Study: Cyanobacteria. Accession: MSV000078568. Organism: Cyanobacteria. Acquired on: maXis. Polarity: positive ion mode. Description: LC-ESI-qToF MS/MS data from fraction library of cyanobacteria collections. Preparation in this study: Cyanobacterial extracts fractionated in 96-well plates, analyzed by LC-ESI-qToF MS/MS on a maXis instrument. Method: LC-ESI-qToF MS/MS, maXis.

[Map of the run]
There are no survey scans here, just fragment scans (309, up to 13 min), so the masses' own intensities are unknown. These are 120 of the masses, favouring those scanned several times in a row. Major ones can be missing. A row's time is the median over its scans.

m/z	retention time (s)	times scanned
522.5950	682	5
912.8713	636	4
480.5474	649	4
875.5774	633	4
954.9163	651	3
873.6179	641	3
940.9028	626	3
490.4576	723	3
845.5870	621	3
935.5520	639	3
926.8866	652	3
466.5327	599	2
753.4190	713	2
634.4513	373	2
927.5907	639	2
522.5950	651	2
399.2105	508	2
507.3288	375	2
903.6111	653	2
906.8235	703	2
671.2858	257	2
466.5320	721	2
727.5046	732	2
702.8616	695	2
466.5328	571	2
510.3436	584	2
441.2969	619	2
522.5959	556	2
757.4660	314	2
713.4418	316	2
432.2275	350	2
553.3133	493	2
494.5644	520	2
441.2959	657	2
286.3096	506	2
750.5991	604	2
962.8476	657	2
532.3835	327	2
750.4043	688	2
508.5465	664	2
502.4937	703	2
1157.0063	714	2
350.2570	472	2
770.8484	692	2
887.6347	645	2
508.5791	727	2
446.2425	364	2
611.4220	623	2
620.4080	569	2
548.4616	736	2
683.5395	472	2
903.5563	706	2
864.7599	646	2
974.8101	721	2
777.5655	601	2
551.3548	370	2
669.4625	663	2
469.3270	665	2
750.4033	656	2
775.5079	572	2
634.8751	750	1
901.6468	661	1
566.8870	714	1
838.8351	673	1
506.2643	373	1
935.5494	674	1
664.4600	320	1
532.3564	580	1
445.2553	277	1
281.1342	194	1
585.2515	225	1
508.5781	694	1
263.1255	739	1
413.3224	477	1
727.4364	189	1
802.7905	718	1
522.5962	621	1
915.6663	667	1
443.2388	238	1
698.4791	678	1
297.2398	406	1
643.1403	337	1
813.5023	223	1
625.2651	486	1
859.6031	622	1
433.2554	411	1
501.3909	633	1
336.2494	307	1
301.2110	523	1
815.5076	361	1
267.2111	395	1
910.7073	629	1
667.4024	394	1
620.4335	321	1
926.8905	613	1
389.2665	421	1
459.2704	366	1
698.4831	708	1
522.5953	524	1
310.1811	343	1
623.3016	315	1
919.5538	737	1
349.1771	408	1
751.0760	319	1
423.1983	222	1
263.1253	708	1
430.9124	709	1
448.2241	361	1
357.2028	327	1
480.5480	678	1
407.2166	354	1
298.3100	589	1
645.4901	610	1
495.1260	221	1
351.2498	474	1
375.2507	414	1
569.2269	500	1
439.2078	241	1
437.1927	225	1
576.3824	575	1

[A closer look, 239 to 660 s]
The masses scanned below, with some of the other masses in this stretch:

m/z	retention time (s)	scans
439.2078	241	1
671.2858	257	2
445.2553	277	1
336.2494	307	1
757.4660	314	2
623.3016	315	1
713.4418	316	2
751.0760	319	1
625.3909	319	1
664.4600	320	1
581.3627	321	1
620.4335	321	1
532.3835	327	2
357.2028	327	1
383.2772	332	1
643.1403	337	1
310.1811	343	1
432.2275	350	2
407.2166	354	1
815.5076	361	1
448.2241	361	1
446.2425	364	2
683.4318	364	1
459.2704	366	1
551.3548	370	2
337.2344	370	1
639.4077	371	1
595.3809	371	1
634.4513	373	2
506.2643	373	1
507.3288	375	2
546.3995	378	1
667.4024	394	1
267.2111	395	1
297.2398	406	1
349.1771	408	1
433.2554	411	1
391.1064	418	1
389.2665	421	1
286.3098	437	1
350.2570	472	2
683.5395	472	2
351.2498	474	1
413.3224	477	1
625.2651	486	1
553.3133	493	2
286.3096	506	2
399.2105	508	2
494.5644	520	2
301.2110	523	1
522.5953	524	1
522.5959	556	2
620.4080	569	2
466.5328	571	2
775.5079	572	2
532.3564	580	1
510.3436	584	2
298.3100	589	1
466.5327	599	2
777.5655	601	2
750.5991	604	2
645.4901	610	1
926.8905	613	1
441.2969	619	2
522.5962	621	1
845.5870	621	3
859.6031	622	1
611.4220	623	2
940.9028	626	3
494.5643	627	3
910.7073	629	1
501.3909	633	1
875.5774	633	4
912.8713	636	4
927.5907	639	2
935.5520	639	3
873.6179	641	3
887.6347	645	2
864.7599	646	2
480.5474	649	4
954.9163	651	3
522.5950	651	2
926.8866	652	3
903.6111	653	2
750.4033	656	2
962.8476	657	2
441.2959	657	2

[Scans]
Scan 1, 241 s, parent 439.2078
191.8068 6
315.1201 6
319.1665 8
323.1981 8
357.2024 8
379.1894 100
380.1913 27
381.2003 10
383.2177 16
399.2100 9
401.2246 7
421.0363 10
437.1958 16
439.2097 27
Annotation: Best ion formula, uncertain: C24H32NaO6+. Estimated probability 0.57.

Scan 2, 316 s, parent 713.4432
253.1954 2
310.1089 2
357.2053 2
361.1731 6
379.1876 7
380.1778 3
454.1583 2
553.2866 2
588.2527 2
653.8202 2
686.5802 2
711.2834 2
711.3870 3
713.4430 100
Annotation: Best ion formula, uncertain: C36H66NaO12+. Another ion of the same compound would help confirm this.

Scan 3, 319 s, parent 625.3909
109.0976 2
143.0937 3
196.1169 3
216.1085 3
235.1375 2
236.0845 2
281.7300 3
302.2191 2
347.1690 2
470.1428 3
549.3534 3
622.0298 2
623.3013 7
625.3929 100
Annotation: Ion formula C32H58NaO10+; adduct and structure open. Another ion of the same compound would help confirm this.

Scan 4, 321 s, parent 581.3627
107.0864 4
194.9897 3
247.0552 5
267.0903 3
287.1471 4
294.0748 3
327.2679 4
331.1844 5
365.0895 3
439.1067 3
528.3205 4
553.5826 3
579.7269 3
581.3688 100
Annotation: Best ion formula, uncertain: C30H54NaO9+. Another ion of the same compound would help confirm this.

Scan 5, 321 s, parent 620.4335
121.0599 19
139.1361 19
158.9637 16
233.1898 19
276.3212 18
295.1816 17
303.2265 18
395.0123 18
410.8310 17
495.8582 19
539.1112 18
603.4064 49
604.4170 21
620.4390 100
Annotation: Mass differences fit NH3 to 603.4064. Ion formula C32H62NO10+; adduct and structure open. A better scan would help confirm this.

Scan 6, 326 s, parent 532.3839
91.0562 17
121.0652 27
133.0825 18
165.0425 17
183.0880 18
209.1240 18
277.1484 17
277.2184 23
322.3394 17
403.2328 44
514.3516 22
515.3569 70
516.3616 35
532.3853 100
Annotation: Mass differences fit NH3 to 515.3569. Ion formula C28H54NO8+; adduct and structure open. A better scan would help confirm this.

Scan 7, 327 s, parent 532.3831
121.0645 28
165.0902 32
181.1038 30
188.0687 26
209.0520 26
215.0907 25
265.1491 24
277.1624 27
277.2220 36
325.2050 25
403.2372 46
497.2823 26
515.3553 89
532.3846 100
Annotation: Mass differences fit NH3 to 515.3553. Ion formula C28H54NO8+; adduct and structure open. A better scan would help confirm this.

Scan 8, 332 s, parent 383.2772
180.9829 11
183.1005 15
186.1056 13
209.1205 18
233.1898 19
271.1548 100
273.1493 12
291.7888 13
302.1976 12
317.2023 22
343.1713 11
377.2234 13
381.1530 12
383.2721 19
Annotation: Best ion formula, uncertain: C22H39O5+. A better scan would help confirm this. Much of the strong signal is not assigned to this ion.

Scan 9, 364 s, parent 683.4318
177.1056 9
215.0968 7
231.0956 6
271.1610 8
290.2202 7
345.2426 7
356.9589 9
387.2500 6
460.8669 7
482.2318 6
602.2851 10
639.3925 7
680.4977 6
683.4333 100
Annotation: Best ion formula, uncertain: C35H64NaO11+. Another ion of the same compound would help confirm this.

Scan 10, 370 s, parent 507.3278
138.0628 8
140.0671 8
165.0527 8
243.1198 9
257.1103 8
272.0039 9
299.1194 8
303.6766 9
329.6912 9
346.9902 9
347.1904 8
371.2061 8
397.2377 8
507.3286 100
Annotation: Best ion formula, uncertain: C29H47O7+. A better scan would help confirm this.

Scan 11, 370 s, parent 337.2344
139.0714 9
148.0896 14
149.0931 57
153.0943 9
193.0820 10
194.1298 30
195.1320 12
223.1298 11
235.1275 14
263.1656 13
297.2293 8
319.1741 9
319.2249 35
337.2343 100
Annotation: Mass differences fit H2O to 319.2249. Best ion formula, uncertain: C20H33O4+. A better scan would help confirm this.

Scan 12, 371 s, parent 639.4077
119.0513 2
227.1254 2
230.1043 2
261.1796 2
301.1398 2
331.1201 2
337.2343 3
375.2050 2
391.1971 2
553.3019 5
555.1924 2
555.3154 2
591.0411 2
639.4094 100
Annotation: Best ion formula, uncertain: C33H60NaO10+. Another ion of the same compound would help confirm this.

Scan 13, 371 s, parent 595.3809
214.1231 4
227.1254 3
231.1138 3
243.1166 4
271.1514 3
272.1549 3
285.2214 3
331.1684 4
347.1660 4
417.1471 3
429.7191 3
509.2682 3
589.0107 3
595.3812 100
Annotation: Best ion formula, uncertain: C31H56NaO9+. Another ion of the same compound would help confirm this.

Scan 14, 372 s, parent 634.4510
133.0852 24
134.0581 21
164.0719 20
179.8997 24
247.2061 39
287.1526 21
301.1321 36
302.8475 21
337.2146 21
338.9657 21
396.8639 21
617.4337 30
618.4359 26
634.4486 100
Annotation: Best ion formula, uncertain: C33H64NO10+. A better scan would help confirm this. Estimated probability 0.82.

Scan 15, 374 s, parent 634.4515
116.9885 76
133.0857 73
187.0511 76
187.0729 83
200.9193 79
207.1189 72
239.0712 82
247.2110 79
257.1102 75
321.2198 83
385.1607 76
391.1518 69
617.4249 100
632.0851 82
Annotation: Mass differences fit NH3 to 617.4249. Best ion formula, uncertain: C33H64NO10+. A better scan would help confirm this. Much of the strong signal is not assigned to this ion.

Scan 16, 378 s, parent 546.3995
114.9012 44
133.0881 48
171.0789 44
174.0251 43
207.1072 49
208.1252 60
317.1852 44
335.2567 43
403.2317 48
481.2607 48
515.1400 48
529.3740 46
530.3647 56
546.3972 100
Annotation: Mass differences fit NH3 to 529.3740. Best ion formula, uncertain: C29H56NO8+. A better scan would help confirm this.

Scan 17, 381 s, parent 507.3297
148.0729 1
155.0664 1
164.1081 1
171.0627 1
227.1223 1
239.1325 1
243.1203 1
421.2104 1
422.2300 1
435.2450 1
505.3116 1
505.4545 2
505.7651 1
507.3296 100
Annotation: Best ion formula, uncertain: C29H47O7+. A better scan would help confirm this.

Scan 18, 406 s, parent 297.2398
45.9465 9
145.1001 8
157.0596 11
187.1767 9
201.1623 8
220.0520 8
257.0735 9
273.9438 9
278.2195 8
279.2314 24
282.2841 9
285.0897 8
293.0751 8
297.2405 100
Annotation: Best ion formula, uncertain: C18H33O3+. A better scan would help confirm this.

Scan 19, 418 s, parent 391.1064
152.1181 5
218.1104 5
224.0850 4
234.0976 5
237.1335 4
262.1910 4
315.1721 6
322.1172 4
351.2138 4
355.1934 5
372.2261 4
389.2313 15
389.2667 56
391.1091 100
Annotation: Best ion formula, uncertain: C21H21NaO4P+. Another ion of the same compound would help confirm this.

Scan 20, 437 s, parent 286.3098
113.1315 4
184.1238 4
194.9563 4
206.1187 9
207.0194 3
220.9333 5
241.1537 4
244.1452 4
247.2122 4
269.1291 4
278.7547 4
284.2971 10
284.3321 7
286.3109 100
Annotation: Best ion formula, uncertain: C18H40NO+.

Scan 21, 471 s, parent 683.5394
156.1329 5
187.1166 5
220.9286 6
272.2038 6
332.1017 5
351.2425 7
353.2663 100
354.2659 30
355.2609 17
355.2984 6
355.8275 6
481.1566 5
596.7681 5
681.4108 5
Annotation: Best ion formula, uncertain: C38H76NaO8+. A better scan would help confirm this. Estimated probability 0.66.

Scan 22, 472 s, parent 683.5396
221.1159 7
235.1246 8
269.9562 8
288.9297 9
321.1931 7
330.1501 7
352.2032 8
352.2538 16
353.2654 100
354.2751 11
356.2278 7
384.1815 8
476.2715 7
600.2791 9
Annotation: Best ion formula, uncertain: C38H76NaO8+. A better scan would help confirm this. Estimated probability 0.72.

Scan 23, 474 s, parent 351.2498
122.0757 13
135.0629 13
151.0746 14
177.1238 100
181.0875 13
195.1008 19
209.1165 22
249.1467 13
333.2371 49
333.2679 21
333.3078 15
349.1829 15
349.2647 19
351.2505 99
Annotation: Mass differences fit H2O to 333.2371. Best ion formula, uncertain: C21H35O4+. A better scan would help confirm this.

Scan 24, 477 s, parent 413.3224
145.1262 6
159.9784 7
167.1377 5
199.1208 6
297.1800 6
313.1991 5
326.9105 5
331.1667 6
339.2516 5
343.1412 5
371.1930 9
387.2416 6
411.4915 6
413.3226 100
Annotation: Best ion formula, uncertain: C22H46NaO5+. Another ion of the same compound would help confirm this.

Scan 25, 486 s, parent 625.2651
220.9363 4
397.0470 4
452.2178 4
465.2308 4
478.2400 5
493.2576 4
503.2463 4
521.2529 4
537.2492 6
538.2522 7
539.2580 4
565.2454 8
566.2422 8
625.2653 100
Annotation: Mass differences fit C2H4O2 to 565.2454, C3H2O3 to 539.2580. Likely formula C35H36N4O7 ([M+H]+, ion C35H37N4O7+). A better scan would help confirm this. Estimated probability 0.81.

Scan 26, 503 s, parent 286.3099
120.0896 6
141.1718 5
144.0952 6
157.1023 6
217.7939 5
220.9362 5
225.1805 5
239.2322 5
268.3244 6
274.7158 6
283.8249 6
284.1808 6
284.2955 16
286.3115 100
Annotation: Best ion formula, uncertain: C18H40NO+. A better scan would help confirm this.

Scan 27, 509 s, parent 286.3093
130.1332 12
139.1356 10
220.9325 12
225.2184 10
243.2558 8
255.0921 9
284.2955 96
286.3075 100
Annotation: Best ion formula, uncertain: C18H40NO+. A better scan would help confirm this.

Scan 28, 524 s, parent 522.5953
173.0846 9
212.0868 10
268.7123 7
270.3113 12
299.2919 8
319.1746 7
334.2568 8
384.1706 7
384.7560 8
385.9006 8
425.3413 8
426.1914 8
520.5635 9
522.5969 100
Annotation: Best ion formula, uncertain: C36H76N+. A better scan would help confirm this.

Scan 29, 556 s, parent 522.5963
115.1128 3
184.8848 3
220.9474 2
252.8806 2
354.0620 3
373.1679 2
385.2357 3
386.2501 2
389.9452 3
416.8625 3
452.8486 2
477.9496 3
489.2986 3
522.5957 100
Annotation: Best ion formula, uncertain: C36H76N+. A better scan would help confirm this.

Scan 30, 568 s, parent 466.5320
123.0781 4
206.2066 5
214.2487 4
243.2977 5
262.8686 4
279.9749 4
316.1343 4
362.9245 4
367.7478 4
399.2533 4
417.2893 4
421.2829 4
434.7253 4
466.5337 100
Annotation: Best ion formula, uncertain: C32H68N+. A better scan would help confirm this.

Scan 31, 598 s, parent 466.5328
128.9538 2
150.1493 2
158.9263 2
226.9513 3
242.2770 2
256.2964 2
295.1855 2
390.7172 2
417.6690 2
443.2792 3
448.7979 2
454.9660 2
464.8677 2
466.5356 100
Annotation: Best ion formula, uncertain: C32H68N+. A better scan would help confirm this.

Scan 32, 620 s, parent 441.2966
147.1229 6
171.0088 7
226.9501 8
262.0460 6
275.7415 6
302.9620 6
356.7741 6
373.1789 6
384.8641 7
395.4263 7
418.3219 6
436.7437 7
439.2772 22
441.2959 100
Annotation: Best ion formula, uncertain: C26H42NaO4+. A better scan would help confirm this.

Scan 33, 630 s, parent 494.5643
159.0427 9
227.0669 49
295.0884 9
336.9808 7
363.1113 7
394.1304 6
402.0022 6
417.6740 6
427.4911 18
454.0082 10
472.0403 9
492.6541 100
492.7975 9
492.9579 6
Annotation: Best ion formula, uncertain: C34H72N+. A better scan would help confirm this.

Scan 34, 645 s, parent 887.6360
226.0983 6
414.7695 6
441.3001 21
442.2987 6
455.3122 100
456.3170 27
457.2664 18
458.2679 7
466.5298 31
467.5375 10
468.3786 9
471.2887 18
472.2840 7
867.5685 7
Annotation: Best ion formula, uncertain: C54H88NaO8+. A better scan would help confirm this. Estimated probability 0.88.

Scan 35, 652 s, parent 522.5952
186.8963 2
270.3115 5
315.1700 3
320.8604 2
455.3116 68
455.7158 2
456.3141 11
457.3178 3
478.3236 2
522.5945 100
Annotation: Best ion formula, uncertain: C36H76N+. A better scan would help confirm this.

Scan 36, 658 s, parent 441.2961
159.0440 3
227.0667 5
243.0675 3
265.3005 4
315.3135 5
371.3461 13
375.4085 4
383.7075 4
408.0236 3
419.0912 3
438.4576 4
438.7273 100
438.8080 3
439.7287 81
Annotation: Best ion formula, uncertain: C26H42NaO4+. A better scan would help confirm this.

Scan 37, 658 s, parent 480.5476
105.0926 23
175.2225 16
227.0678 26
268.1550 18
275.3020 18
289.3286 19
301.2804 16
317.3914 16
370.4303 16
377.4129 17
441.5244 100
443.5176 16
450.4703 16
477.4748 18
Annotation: Best ion formula, uncertain: C33H70N+. A better scan would help confirm this.

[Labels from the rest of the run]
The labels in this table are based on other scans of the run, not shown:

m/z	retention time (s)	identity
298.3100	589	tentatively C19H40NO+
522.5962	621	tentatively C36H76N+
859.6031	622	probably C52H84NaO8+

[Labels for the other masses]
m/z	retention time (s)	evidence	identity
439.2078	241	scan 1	tentatively C24H32NaO6+
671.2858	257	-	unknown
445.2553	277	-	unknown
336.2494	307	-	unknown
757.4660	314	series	likely an ethoxylated polymer, one of a series 44.026 Da apart in neutral mass
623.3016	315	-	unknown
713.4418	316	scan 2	tentatively C36H66NaO12+, in a PEG-type series, so probably a contaminant
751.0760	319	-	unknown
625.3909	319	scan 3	probably C32H58NaO10+, in a PEG-type series, so probably a contaminant
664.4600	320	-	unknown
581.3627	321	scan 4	tentatively C30H54NaO9+, in a PEG-type series, so probably a contaminant
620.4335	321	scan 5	probably C32H62NO10+
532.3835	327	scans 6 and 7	probably C28H54NO8+
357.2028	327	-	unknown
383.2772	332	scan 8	tentatively C22H39O5+ (the spectrum may be mixed)
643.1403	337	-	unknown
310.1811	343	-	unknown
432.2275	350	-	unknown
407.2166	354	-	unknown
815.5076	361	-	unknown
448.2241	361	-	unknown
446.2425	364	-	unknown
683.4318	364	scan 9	tentatively C35H64NaO11+, in a PEG-type series, so probably a contaminant
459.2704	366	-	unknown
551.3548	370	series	likely an ethoxylated polymer, one of a series 44.026 Da apart in neutral mass
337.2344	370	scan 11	tentatively C20H33O4+
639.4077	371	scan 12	tentatively C33H60NaO10+, in a PEG-type series, so probably a contaminant
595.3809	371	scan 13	tentatively C31H56NaO9+, in a PEG-type series, so probably a contaminant
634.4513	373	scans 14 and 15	tentatively C33H64NO10+
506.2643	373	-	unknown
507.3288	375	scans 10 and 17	tentatively C29H47O7+, in a PEG-type series, so probably a contaminant
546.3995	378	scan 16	tentatively C29H56NO8+
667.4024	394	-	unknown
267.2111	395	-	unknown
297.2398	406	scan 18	tentatively C18H33O3+
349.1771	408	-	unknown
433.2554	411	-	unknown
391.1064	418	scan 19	tentatively C21H21NaO4P+
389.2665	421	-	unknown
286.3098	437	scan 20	tentatively C18H40NO+
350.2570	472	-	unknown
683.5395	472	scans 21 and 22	tentatively C38H76NaO8+
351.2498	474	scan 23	tentatively C21H35O4+
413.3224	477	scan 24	tentatively C22H46NaO5+
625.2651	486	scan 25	probably C35H36N4O7 [M+H]+
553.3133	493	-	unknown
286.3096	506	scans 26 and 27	tentatively C18H40NO+
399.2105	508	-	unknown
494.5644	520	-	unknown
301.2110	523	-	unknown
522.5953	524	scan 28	tentatively C36H76N+
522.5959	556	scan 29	tentatively C36H76N+
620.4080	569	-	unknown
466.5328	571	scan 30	tentatively C32H68N+
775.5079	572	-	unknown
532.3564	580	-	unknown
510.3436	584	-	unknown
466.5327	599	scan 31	tentatively C32H68N+
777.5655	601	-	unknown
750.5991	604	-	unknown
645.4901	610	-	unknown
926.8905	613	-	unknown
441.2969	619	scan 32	tentatively C26H42NaO4+
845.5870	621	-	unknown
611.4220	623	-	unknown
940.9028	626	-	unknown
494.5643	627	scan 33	tentatively C34H72N+
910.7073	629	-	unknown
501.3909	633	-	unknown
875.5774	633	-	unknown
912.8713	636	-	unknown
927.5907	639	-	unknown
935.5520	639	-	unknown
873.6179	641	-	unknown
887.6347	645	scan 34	tentatively C54H88NaO8+
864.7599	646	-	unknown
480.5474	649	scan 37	tentatively C33H70N+
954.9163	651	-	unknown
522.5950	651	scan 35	tentatively C36H76N+
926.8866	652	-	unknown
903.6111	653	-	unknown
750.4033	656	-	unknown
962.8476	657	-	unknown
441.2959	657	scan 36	tentatively C26H42NaO4+